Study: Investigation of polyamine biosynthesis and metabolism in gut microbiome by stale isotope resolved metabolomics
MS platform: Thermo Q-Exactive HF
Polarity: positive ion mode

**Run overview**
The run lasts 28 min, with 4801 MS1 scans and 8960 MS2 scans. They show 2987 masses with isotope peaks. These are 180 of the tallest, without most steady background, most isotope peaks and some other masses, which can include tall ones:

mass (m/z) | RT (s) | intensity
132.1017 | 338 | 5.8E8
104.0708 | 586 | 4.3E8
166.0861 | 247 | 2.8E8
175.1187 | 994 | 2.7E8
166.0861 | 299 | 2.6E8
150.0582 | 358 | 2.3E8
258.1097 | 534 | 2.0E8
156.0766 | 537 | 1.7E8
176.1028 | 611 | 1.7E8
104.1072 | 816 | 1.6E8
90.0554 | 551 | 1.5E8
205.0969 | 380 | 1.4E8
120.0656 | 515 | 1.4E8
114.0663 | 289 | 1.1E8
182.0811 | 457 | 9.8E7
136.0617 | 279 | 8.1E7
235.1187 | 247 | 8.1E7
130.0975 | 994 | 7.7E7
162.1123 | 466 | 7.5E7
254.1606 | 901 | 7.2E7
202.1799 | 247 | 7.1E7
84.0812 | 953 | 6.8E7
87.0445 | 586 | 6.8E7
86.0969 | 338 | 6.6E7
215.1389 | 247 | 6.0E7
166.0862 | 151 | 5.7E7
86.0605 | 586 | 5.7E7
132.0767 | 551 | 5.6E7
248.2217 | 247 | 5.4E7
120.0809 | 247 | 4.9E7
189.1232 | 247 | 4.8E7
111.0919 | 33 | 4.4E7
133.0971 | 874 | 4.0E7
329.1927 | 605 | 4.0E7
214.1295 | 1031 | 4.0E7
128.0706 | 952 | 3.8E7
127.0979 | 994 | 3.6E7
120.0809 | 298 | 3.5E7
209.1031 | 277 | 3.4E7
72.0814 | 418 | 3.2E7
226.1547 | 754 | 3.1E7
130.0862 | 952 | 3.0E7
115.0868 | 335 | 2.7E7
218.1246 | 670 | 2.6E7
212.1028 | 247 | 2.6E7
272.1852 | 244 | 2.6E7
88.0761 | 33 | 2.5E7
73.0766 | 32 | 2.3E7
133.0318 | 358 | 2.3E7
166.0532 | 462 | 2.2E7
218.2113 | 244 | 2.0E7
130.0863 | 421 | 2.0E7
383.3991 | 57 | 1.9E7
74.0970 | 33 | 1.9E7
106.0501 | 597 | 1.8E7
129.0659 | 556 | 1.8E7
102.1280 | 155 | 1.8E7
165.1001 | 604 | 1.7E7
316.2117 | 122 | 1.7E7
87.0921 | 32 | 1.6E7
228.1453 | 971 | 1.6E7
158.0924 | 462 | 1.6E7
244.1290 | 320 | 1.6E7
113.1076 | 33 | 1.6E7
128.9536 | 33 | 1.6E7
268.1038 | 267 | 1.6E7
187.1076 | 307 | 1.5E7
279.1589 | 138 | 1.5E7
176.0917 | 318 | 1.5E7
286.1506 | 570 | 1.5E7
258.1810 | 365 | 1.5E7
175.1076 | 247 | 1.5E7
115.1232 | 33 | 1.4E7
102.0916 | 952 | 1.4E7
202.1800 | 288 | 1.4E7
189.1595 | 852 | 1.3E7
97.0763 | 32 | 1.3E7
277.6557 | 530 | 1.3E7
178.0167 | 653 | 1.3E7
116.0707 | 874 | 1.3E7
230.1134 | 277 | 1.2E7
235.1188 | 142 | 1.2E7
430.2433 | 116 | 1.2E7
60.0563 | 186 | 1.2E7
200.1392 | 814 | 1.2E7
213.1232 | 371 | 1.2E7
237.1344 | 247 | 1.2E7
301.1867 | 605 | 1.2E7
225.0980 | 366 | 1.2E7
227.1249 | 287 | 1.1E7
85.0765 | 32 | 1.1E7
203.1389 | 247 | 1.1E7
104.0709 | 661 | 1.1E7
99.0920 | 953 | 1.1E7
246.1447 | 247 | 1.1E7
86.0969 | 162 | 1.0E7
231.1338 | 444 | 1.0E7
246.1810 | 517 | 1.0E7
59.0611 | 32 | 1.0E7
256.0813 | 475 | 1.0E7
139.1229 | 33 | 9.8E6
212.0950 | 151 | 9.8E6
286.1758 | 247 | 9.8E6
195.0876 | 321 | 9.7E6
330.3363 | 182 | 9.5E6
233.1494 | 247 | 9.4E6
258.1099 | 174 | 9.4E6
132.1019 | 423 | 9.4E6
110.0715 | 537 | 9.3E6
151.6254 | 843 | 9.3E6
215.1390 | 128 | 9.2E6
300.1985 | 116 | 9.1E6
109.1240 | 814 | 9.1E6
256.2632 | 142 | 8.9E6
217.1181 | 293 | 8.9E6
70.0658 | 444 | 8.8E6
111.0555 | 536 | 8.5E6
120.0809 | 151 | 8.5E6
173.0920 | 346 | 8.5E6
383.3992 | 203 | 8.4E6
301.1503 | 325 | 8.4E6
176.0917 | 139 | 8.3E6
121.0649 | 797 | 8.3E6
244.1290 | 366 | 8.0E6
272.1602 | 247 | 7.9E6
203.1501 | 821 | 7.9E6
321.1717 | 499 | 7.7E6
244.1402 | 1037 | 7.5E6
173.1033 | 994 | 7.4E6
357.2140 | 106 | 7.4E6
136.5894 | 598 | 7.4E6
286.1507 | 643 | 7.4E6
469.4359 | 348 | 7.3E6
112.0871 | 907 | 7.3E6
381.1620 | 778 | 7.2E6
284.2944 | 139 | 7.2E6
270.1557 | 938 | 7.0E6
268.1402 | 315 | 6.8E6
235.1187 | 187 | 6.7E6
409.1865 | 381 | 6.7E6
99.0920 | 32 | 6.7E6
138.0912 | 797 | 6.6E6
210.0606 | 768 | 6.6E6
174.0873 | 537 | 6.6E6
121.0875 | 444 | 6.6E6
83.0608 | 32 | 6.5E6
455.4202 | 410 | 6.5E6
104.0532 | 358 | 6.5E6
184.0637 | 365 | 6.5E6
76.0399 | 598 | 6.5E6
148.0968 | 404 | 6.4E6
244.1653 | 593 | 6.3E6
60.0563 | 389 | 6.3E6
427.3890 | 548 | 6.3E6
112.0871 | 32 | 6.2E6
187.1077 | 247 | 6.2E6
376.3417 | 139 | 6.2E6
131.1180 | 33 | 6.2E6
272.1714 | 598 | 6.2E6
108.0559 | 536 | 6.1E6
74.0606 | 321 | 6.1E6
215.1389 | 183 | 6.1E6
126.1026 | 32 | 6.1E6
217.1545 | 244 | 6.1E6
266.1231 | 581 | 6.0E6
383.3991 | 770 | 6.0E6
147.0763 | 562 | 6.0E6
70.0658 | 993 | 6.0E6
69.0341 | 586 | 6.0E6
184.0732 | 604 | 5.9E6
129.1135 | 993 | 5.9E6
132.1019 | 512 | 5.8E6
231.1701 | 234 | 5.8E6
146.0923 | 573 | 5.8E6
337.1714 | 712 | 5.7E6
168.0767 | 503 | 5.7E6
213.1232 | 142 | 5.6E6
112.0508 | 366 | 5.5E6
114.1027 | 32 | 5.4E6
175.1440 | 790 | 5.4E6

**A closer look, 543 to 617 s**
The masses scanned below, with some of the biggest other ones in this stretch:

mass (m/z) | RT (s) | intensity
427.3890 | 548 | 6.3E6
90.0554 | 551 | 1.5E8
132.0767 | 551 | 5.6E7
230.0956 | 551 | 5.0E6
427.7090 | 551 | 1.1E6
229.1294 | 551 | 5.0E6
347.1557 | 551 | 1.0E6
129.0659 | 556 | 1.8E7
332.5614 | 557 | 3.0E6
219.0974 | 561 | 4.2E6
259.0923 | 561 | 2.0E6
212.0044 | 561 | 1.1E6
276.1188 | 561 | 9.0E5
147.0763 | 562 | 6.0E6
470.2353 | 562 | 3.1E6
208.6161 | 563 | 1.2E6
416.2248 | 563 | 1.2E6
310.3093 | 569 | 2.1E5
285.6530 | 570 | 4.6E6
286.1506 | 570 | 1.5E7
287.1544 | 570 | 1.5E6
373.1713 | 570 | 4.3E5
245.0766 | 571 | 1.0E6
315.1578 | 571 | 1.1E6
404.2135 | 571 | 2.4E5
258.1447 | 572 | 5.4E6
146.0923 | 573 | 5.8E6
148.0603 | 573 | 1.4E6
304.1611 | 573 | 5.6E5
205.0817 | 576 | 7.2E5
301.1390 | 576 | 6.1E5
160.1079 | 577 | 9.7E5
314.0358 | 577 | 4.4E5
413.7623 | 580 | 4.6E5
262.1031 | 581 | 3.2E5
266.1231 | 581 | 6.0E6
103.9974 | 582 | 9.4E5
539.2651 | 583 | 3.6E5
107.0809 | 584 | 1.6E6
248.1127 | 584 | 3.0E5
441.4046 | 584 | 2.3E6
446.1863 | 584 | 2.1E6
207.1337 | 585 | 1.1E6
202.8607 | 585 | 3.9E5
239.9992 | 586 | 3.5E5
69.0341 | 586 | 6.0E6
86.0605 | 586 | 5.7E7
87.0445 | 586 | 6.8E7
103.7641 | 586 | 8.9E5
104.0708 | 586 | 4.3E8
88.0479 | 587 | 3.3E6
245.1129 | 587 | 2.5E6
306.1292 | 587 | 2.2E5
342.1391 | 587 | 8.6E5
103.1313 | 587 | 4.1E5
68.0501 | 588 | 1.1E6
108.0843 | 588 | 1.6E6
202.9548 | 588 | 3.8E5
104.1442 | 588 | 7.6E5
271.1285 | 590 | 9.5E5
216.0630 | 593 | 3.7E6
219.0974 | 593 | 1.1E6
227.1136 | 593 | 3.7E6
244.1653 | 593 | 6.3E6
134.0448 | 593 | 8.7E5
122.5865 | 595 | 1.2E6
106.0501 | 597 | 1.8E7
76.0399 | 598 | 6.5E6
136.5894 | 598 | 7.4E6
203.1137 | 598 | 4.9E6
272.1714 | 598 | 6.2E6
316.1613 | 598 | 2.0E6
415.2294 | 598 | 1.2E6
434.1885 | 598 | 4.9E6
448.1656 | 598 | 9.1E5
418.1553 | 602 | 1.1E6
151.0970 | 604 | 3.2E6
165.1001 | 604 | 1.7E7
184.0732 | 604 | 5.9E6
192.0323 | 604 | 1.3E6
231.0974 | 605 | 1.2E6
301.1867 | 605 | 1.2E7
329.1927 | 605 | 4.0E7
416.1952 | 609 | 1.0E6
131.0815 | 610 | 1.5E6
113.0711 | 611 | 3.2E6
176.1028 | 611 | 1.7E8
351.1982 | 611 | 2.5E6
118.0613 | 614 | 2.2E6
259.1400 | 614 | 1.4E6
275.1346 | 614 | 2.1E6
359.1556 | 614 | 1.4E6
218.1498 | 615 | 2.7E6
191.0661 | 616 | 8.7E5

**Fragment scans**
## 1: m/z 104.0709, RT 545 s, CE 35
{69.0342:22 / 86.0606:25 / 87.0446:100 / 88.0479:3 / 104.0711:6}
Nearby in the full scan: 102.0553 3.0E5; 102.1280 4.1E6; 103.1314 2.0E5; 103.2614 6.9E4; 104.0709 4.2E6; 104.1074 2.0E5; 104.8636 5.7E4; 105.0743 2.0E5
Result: C4H10NO2+; most likely C4H9NO2 as [M+H]+. No structure assigned. (p = 0.95).
Annotated peaks:
- 104.0711 C4H10NO2+ precursor
- 87.0446 C4H7O2+ loss of NH3
- 86.0606 C4H8NO+ loss of H2O
- 69.0342 C4H5O+ loss of H2O + NH3
Possible structures for C4H9NO2 [M+H]+ (probability):
- gamma-Aminobutyric acid, NCCCC(=O)O 0.41
- none of these 0.59

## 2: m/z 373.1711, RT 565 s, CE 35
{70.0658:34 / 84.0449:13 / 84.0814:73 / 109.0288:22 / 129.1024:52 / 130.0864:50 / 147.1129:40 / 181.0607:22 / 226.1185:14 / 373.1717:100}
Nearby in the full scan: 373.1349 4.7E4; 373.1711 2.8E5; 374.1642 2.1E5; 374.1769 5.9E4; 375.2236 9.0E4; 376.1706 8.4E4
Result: [M+H-H2O]+ of C15H26N4O8; a weak lead is Glu-Asp-Lys, NCCCCC(NC(=O)C(CC(=O)O)NC(=O)C(N)CCC(=O)O)C(=O)O or something close to it. (p = 0.51).
Annotated peaks:
- 373.1717 C15H25N4O7+ precursor
- 226.1185 C10H16N3O3+
- 181.0607 C8H9N2O3+
- 147.1129 C6H15N2O2+
- 130.0864 C6H12NO2+
- 129.1024 C6H13N2O+
- 109.0288 C6H5O2+
- 84.0814 C5H10N+
- 84.0449 C4H6NO+
- 70.0658 C4H8N+
Possible structures (probability):
- Glu-Asp-Lys, NCCCCC(NC(=O)C(CC(=O)O)NC(=O)C(N)CCC(=O)O)C(=O)O as [M+H-H2O]+ 0.09
- PyroGlu-Asp-Lys, NCCCCC(NC(=O)C(CC(=O)O)NC(=O)C1CCC(=O)N1)C(=O)O as [M+H]+ 0.07
- none of these 0.84

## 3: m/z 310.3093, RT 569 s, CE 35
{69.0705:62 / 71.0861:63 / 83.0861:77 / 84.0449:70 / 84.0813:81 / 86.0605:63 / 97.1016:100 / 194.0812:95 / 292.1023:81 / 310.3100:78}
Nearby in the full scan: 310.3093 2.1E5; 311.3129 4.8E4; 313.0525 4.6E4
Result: Tentative composition C20H40NO+. (p = 0.63).
Annotated peaks:
- 310.3100 C20H40NO+ precursor
- 97.1016 C7H13+
- 86.0605 C4H8NO+
- 84.0813 C5H10N+
- 84.0449 C4H6NO+
- 83.0861 C6H11+
- 71.0861 C5H11+
- 69.0705 C5H9+

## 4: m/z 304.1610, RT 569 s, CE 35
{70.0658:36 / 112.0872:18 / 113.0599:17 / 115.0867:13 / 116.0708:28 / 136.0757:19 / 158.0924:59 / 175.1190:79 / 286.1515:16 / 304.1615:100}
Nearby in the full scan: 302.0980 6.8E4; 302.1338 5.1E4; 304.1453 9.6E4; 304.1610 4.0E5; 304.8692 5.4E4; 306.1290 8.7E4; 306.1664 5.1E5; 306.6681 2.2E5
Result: C11H22N5O5+; most likely C11H21N5O5 as [M+H]+. No structure assigned. (p = 0.96). Likely class: Carboxylic acids and derivatives.
Annotated peaks:
- 304.1615 C11H22N5O5+ precursor
- 286.1515 C11H20N5O4+ loss of H2O
- 175.1190 C6H15N4O2+
- 158.0924 C6H12N3O2+
- 136.0757 C8H10NO+
- 116.0708 C5H10NO2+
- 115.0867 C5H11N2O+
- 113.0599 C6H9O2+
- 112.0872 C5H10N3+
- 70.0658 C4H8N+

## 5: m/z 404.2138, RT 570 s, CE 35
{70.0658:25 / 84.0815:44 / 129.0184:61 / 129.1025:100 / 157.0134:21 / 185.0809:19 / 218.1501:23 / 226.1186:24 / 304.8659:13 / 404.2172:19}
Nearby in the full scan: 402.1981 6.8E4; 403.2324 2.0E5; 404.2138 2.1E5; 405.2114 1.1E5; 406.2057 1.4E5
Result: C16H30N5O7+; most likely C16H29N5O7 as [M+H]+. No structure assigned. (p = 0.95). Likely class: Polypeptides.
Annotated peaks:
- 404.2172 C16H30N5O7+ precursor
- 226.1186 C10H16N3O3+
- 218.1501 C9H20N3O3+
- 185.0809 C9H13O4+
- 157.0134 C6H5O5+
- 129.1025 C6H13N2O+
- 129.0184 C5H5O4+
- 84.0815 C5H10N+
- 70.0658 C4H8N+

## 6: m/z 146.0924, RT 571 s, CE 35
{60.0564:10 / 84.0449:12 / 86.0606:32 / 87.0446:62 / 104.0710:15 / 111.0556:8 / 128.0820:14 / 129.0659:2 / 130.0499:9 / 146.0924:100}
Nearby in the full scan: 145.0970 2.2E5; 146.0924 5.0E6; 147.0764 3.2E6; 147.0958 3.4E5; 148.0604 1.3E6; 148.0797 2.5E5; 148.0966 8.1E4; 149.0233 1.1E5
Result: Neutral formula C5H11N3O2 ([M+H]+); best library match 4-guanidinobutanoic acid, SMILES N=C(N)NCCCC(=O)O.
Annotated peaks:
- 146.0924 C5H12N3O2+ precursor
- 129.0659 C5H9N2O2+ loss of NH3
- 128.0820 C5H10N3O+ loss of H2O
- 111.0556 C5H7N2O+ loss of H2O + NH3
- 104.0710 C4H10NO2+ loss of CH2N2
- 87.0446 C4H7O2+ loss of CH5N3
- 86.0606 C4H8NO+ loss of CH4N2O

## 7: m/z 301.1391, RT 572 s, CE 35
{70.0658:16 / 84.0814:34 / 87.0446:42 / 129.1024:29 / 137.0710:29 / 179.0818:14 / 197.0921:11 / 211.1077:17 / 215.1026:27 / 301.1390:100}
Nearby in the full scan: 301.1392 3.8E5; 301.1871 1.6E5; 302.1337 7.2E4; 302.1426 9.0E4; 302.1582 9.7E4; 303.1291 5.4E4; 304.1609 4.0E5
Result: Tentative composition C13H21N2O6+. The call may need more than this one scan. (p = 0.84).
Annotated peaks:
- 301.1390 C13H21N2O6+ precursor
- 215.1026 C9H15N2O4+ loss of C4H6O2
- 211.1077 C10H15N2O3+ loss of C3H6O3
- 197.0921 C9H13N2O3+
- 179.0818 C9H11N2O2+
- 137.0710 C7H9N2O+
- 129.1024 C6H13N2O+
- 87.0446 C4H7O2+
- 84.0814 C5H10N+
- 70.0658 C4H8N+

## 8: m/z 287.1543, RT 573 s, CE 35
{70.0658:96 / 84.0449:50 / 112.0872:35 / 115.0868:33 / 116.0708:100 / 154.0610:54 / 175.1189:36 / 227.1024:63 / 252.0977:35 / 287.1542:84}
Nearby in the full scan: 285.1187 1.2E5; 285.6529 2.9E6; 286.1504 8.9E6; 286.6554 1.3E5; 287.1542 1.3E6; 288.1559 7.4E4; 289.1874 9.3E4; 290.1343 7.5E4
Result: Small ions: 154.0610 C6H8N3O2+, 116.0708 C5H10NO2+, 115.0868 C5H11N2O+, 112.0872 C5H10N3+, 84.0449 C4H6NO+, 70.0658 C4H8N+. No formula scored well. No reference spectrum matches.

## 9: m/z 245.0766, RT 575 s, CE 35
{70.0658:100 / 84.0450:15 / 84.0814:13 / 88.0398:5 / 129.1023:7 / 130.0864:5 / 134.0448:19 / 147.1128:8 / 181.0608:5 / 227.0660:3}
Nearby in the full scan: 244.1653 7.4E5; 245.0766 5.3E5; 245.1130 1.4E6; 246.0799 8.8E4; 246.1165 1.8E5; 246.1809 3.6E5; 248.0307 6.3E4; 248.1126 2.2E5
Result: C9H13N2O6+; most likely C9H12N2O6 as [M+H]+. No structure assigned. (p = 0.88) The spectrum may be mixed.
Annotated peaks:
- 181.0608 C8H9N2O3+ loss of CH2O2 + H2O
- 134.0448 C4H8NO4+
- 130.0864 C6H12NO2+
- 129.1023 C6H13N2O+
- 88.0398 C3H6NO2+
- 84.0814 C5H10N+
- 84.0450 C4H6NO+
- 70.0658 C4H8N+
Possible structures (probability):
- PyroGlu-Asp, O=C(O)CC(NC(=O)C1CCC(=O)N1)C(=O)O as [M+H]+ 0.50
- NC(CCC(=O)O)C(=O)NC(CC(=O)O)C(=O)O as [M+H-H2O]+ 0.04
- none of these 0.46

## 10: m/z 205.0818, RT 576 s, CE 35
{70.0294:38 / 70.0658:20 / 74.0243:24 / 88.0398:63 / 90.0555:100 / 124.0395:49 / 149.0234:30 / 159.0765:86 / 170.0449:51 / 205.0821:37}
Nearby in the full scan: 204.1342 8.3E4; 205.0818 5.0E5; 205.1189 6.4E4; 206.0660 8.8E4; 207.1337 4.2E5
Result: Ion formula C7H13N2O5+; adduct and structure open. (p = 1.00).
Annotated peaks:
- 205.0821 C7H13N2O5+ precursor
- 170.0449 C7H8NO4+ loss of H2O + NH3
- 159.0765 C6H11N2O3+ loss of CH2O2
- 124.0395 C6H6NO2+
- 90.0555 C3H8NO2+
- 88.0398 C3H6NO2+
- 74.0243 C2H4NO2+
- 70.0658 C4H8N+
- 70.0294 C3H4NO+

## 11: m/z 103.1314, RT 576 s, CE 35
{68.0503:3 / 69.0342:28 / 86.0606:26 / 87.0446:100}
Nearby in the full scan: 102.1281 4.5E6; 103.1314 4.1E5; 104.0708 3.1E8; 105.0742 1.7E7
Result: Tentative composition C6H16N+. The selected precursor is its M+1 isotope peak.

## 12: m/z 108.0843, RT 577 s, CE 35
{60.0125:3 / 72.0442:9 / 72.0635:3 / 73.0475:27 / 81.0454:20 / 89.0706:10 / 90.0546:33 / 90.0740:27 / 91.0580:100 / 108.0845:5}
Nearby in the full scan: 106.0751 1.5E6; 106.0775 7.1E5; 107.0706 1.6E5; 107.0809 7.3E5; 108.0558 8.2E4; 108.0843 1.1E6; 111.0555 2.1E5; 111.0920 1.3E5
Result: Losses from the precursor: NH3 to 91.0580, H2O to 90.0740, H2O + NH3 to 73.0475. No formula scored well. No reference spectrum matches.

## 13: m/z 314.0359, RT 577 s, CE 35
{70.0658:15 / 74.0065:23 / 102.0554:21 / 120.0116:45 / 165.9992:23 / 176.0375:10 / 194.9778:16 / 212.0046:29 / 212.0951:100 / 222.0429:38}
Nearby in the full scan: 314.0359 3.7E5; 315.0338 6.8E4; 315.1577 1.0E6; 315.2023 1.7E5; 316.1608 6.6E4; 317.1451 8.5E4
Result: Small ions: 102.0554 C4H8NO2+, 70.0658 C4H8N+. No formula scored well. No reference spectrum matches.

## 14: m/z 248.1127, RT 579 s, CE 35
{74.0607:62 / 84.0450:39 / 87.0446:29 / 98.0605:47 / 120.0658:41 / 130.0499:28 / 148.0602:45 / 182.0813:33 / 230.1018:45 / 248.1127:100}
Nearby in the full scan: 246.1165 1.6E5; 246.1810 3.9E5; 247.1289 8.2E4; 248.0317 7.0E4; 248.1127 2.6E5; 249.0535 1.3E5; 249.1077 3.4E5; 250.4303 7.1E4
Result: Ion formula C10H18NO6+; adduct and structure open. (p = 1.00).
Annotated peaks:
- 248.1127 C10H18NO6+ precursor
- 182.0813 C9H12NO3+
- 148.0602 C5H10NO4+
- 130.0499 C5H8NO3+
- 120.0658 C4H10NO3+
- 98.0605 C5H8NO+
- 87.0446 C4H7O2+
- 84.0450 C4H6NO+
- 74.0607 C3H8NO+

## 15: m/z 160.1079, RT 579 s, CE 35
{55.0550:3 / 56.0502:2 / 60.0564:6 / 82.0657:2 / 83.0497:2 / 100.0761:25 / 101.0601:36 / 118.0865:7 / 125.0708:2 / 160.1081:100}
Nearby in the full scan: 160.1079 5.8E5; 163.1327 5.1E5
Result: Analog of 4-guanidinobutanoic acid (N=C(N)NCCCC(=O)O); mass difference +14.0157, +CH2. Ion C6H14N3O2+, neutral C6H13N3O2. The formula is firmer than the structure.
Annotated peaks:
- 160.1081 C6H14N3O2+ precursor
- 125.0708 C6H9N2O+ loss of H2O + NH3
- 118.0865 C5H12NO2+ loss of CH2N2
- 101.0601 C5H9O2+ loss of CH5N3
- 100.0761 C5H10NO+ loss of CH4N2O
- 83.0497 C5H7O+ loss of CH7N3O
- 82.0657 C5H8N+ loss of CH6N2O2
- 56.0502 C3H6N+
- 55.0550 C4H7+

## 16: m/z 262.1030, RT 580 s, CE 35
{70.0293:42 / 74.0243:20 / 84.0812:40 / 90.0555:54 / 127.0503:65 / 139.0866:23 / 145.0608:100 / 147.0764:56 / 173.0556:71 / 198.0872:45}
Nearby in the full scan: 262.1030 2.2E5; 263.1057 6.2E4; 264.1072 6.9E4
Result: Losses from the precursor: CH2O2 + H2O to 198.0872. Small ions: 173.0556 C6H9N2O4+, 147.0764 C5H11N2O3+, 145.0608 C5H9N2O3+, 127.0503 C5H7N2O2+, 90.0555 C3H8NO2+, 84.0812 C5H10N+, 74.0243 C2H4NO2+, 70.0293 C3H4NO+. No formula scored well. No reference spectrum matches.

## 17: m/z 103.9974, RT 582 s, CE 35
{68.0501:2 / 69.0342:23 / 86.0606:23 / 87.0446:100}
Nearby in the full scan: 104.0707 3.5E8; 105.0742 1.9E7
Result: No formula scored well. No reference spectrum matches. The spectrum may be mixed.

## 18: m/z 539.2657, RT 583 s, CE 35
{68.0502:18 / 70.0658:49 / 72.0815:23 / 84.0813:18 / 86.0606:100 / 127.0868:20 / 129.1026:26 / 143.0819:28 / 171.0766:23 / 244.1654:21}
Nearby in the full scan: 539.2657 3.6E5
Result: Small ions: 171.0766 C7H11N2O3+, 143.0819 C6H11N2O2+, 129.1026 C6H13N2O+, 127.0868 C6H11N2O+, 86.0606 C4H8NO+, 84.0813 C5H10N+, 70.0658 C4H8N+. No formula scored well. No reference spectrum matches.

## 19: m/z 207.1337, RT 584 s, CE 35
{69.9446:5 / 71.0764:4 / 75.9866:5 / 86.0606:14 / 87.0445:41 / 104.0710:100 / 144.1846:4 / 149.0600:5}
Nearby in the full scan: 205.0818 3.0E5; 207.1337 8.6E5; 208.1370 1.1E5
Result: This mass peaks at the same time as that of scan 1, and together they fit one molecule, C4H9NO2, as [M+H]+ there and [2M+H]+ here. So this ion is probably C8H19N2O4+.
Annotated peaks:
- 104.0710 C4H10NO2+
- 87.0445 C4H7O2+
- 86.0606 C4H8NO+

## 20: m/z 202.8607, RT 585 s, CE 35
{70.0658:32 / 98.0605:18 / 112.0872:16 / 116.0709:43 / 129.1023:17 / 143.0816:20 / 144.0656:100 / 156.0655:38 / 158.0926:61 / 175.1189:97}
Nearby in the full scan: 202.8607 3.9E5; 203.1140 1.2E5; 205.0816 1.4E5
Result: No formula scored well. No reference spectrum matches.

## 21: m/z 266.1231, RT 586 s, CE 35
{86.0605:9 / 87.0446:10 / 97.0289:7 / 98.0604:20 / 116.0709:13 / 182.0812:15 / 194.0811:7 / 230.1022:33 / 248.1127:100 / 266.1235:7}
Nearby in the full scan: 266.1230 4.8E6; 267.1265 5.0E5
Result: Level 3: related to the [M+H]+ ion of a known compound, O=CC(NCC(O)CO)C(O)C(O)C(O)CO, with +C (+12.0000 Da). That gives C10H19NO7 ([M+H]+). The scaffold is a hypothesis.
Annotated peaks:
- 266.1235 C10H20NO7+ precursor
- 248.1127 C10H18NO6+ loss of H2O
- 230.1022 C10H16NO5+ loss of 2 H2O
- 194.0811 C10H12NO3+
- 182.0812 C9H12NO3+
- 116.0709 C5H10NO2+
- 98.0604 C5H8NO+
- 97.0289 C5H5O2+
- 86.0605 C4H8NO+

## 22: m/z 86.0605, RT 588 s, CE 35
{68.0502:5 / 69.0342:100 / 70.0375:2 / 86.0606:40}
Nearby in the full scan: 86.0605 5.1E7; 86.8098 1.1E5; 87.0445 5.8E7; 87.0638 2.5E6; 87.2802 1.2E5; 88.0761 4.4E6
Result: This mass peaks at the same time as that of scan 1, and together they fit one molecule, C4H9NO2, as [M+H]+ there and [M+H-H2O]+ here. That would make the ion C4H8NO+.
Annotated peaks:
- 86.0606 C4H8NO+ precursor
- 69.0342 C4H5O+ loss of NH3
- 68.0502 C4H6N+ loss of H2O

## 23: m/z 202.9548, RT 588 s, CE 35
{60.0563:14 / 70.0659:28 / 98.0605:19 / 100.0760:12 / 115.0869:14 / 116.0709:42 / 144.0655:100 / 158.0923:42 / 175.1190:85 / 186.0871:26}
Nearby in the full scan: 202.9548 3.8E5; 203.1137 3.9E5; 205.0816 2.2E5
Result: No formula scored well. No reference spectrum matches. The spectrum may be mixed.

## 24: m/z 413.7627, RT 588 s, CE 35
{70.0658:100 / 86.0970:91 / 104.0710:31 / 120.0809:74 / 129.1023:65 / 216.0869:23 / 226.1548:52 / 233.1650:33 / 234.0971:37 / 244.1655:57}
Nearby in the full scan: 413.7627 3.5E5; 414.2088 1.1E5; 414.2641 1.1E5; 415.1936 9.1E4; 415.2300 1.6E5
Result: Small ions: 129.1023 C6H13N2O+, 120.0809 C8H10N+, 104.0710 C4H10NO2+, 86.0970 C5H12N+, 70.0658 C4H8N+. No formula scored well. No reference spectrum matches.

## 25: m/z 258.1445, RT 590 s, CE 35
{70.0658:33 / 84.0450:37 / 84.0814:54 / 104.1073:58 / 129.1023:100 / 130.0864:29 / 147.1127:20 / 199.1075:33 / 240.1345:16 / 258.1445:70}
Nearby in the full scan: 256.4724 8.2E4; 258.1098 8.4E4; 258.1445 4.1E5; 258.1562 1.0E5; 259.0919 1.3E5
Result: Ion formula C11H20N3O4+; adduct and structure open. (p = 0.99). Likely class: Carboxylic acids and derivatives.
Annotated peaks:
- 258.1445 C11H20N3O4+ precursor
- 240.1345 C11H18N3O3+ loss of H2O
- 199.1075 C9H15N2O3+ loss of C2H5NO
- 147.1127 C6H15N2O2+
- 130.0864 C6H12NO2+
- 129.1023 C6H13N2O+
- 104.1073 C5H14NO+
- 84.0814 C5H10N+
- 84.0450 C4H6NO+
- 70.0658 C4H8N+

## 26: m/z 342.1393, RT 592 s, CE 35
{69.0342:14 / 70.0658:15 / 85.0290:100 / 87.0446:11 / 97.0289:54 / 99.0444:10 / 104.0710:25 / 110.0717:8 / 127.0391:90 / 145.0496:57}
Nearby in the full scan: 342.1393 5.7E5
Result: Ion formula C12H24NO10+; adduct and structure open. (p = 1.00).
Annotated peaks:
- 145.0496 C6H9O4+
- 127.0391 C6H7O3+
- 99.0444 C5H7O2+
- 97.0289 C5H5O2+
- 87.0446 C4H7O2+
- 85.0290 C4H5O2+
- 69.0342 C4H5O+

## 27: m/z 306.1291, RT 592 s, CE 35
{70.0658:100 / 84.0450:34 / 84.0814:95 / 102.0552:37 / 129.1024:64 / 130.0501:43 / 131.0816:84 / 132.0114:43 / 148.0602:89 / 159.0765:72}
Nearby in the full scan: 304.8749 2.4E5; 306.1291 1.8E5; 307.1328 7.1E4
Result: Small ions: 159.0765 C6H11N2O3+, 131.0816 C5H11N2O2+, 130.0501 C5H8NO3+, 129.1024 C6H13N2O+, 102.0552 C4H8NO2+, 84.0814 C5H10N+, 84.0450 C4H6NO+, 70.0658 C4H8N+. No formula scored well. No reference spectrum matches.

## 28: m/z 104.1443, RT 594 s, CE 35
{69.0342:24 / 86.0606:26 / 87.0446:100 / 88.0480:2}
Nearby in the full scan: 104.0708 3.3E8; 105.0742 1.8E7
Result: No formula scored well. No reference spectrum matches. The spectrum may be mixed.

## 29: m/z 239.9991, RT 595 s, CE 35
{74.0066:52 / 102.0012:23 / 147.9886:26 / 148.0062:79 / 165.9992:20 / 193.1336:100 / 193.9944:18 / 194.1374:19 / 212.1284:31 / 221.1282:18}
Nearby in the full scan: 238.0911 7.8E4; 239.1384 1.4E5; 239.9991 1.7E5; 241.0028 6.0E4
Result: Losses from the precursor: CH2O2 to 193.9944, C2H2O3 to 165.9992. No formula scored well. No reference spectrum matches.

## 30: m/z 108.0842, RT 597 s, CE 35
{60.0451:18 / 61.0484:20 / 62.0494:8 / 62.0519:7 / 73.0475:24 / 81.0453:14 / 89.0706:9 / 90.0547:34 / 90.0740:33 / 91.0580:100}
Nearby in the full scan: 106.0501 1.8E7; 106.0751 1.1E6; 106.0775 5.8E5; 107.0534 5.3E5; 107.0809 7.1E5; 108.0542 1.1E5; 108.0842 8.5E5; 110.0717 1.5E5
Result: Losses from the precursor: NH3 to 91.0580, H2O to 90.0740, H2O + NH3 to 73.0475. No formula scored well. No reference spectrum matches.

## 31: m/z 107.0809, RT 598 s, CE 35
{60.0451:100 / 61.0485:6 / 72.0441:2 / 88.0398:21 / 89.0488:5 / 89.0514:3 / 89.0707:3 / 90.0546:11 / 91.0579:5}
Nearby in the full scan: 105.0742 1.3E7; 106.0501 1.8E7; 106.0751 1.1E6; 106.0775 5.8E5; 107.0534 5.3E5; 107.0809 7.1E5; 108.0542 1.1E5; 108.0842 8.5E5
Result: Losses from the precursor: NH3 to 90.0546. Small ions: 90.0546 C3H8NO2+. No formula scored well. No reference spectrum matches.

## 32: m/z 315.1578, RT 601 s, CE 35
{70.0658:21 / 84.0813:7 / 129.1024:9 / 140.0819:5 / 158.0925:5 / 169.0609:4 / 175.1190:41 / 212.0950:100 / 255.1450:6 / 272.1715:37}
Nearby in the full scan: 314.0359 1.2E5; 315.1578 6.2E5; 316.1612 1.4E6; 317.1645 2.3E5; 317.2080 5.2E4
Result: Small ions: 129.1024 C6H13N2O+, 84.0813 C5H10N+, 70.0658 C4H8N+. No formula scored well. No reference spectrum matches.

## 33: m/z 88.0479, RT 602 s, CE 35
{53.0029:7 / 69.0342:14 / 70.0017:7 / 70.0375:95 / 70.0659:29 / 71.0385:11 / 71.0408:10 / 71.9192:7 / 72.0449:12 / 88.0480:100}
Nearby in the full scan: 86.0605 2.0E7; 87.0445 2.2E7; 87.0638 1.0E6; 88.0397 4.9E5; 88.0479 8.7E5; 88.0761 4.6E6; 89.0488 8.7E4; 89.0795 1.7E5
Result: Losses from the precursor: H2O to 70.0375. No formula scored well. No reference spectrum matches. The spectrum may be mixed.

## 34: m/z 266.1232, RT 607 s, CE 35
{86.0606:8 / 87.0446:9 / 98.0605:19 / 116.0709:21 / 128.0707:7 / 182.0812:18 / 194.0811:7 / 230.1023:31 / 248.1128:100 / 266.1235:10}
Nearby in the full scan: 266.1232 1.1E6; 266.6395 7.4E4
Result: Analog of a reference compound (O=CC(NCC(O)CO)C(O)C(O)C(O)CO); mass difference +12.0000, +C. That gives C10H19NO7 ([M+H]+). The scaffold is a hypothesis.
Annotated peaks:
- 266.1235 C10H20NO7+ precursor
- 248.1128 C10H18NO6+ loss of H2O
- 230.1023 C10H16NO5+ loss of 2 H2O
- 194.0811 C10H12NO3+
- 182.0812 C9H12NO3+
- 128.0707 C6H10NO2+
- 116.0709 C5H10NO2+
- 98.0605 C5H8NO+
- 86.0606 C4H8NO+

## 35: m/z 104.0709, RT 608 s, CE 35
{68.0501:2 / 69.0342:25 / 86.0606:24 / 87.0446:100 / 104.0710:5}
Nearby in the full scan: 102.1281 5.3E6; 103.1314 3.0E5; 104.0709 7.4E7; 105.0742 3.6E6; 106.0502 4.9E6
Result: Ion formula C4H10NO2+; adduct and structure open. (p = 1.00).
Annotated peaks:
- 104.0710 C4H10NO2+ precursor
- 87.0446 C4H7O2+ loss of NH3
- 86.0606 C4H8NO+ loss of H2O
- 69.0342 C4H5O+ loss of H2O + NH3

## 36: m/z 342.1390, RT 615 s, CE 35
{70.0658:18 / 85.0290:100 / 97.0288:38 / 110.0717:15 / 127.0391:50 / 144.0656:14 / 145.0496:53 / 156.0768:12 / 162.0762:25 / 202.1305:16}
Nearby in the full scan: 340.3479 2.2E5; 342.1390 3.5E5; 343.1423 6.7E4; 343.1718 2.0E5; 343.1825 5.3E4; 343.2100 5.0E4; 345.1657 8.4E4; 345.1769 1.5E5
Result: Ion formula C12H24NO10+; adduct and structure open. (p = 0.99). Likely class: Organooxygen compounds.
Annotated peaks:
- 162.0762 C6H12NO4+
- 145.0496 C6H9O4+
- 127.0391 C6H7O3+
- 97.0288 C5H5O2+
- 85.0290 C4H5O2+

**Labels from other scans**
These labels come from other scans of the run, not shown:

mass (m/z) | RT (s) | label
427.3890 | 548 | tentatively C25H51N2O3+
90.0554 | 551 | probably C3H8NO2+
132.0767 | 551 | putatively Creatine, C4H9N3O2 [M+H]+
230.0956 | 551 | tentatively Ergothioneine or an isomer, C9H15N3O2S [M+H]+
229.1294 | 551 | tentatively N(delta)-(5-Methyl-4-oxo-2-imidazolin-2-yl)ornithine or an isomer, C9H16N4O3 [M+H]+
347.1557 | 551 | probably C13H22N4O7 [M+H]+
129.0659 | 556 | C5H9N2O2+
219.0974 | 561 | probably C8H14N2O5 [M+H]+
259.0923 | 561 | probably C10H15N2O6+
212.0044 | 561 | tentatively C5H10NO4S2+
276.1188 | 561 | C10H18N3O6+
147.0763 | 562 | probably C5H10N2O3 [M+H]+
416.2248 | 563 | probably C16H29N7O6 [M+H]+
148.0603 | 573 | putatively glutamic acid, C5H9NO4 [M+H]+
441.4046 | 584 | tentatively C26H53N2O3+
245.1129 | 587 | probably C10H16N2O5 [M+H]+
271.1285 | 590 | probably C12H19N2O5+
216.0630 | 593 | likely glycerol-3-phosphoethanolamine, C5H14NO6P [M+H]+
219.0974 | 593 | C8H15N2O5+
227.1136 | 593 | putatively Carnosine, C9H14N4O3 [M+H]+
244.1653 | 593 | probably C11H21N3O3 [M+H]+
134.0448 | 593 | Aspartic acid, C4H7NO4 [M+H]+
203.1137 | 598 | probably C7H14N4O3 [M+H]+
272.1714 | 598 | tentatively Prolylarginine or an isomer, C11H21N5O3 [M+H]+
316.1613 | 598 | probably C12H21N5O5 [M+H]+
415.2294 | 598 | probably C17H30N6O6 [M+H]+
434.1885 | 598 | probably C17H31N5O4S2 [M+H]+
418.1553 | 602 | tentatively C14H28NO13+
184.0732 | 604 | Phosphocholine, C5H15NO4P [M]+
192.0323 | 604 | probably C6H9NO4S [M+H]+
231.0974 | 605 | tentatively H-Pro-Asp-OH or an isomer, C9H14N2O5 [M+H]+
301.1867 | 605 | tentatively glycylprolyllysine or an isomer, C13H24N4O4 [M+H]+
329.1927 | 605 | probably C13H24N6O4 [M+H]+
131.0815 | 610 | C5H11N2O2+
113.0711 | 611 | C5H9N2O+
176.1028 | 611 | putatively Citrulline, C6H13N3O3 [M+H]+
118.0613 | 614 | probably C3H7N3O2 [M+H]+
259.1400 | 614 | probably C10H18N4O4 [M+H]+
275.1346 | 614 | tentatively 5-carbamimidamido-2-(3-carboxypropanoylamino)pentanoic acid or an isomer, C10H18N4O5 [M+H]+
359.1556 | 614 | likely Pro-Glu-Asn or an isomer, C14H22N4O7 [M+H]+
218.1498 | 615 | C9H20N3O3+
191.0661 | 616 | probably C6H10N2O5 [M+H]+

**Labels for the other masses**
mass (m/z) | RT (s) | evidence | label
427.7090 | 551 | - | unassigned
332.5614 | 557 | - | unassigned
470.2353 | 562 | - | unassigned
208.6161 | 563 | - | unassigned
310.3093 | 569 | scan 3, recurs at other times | tentatively C20H40NO+ (perhaps background, or a peak's tail)
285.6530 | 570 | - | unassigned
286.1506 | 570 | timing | probably [M+H-H2O]+ of the molecule that gives 304.1611 (C11H21N5O5)
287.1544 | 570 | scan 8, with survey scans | probably an isotope peak of 286.1506
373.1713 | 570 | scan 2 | tentatively Glu-Asp-Lys or an isomer, C15H26N4O8 [M+H-H2O]+
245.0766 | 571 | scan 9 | probably C9H12N2O6 [M+H]+ (the spectrum may be mixed)
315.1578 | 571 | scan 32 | unassigned
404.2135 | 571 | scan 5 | probably C16H29N5O7 [M+H]+
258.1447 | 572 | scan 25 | C11H20N3O4+
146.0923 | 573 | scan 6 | putatively 4-guanidinobutanoic acid, C5H11N3O2 [M+H]+
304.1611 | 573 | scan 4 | probably C11H21N5O5 [M+H]+
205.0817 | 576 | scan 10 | C7H13N2O5+
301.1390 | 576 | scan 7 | tentatively C13H21N2O6+
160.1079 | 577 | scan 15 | C6H14N3O2+
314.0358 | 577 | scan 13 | unassigned
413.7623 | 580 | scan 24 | unassigned
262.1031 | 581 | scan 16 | unassigned
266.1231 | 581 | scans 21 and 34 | probably C10H19NO7 [M+H]+
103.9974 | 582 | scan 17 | unassigned
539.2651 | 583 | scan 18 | unassigned
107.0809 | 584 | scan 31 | unassigned
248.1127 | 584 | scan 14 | C10H18NO6+
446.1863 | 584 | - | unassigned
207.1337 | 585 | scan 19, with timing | probably [2M+H]+ of the molecule that gives 104.0708 (C4H9NO2)
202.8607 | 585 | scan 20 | unassigned
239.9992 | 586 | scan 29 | unassigned
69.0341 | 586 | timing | probably an in-source fragment of the molecule that gives 104.0708 (C4H9NO2)
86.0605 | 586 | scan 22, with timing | probably [M+H-H2O]+ of the molecule that gives 104.0708 (C4H9NO2)
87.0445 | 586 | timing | probably [M+H-NH3]+ of the molecule that gives 104.0708 (C4H9NO2)
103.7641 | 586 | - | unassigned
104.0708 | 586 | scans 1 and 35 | probably C4H9NO2 [M+H]+
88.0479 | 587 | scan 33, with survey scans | probably an isotope peak of 87.0445
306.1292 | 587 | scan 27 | unassigned
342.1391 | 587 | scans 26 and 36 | C12H24NO10+
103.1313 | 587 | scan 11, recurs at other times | perhaps an isotope peak of C6H16N+ (perhaps background, or a peak's tail)
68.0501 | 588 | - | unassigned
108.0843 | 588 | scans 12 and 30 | unassigned
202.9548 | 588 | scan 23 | unassigned
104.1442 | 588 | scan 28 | unassigned
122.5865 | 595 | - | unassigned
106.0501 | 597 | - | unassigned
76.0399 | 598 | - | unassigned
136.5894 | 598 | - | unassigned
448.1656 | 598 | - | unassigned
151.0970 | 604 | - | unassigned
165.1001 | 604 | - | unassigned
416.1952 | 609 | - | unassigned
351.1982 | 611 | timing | probably [2M+H]+ of the molecule that gives 176.1028 (putatively Citrulline)

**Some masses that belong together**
- At 573 s, 2 masses probably come from one molecule, C11H21N5O5: 304.1611 [M+H]+ and 286.1506 [M+H-H2O]+.
- At 586 s, 5 masses probably come from one molecule, C4H9NO2: 104.0708 [M+H]+, 86.0605 [M+H-H2O]+, 207.1337 [2M+H]+, 87.0445 [M+H-NH3]+ and 69.0341 fragment.
- At 611 s, 2 masses probably come from one molecule, putatively Citrulline (C6H13N3O3): 176.1028 [M+H]+ and 351.1982 [2M+H]+.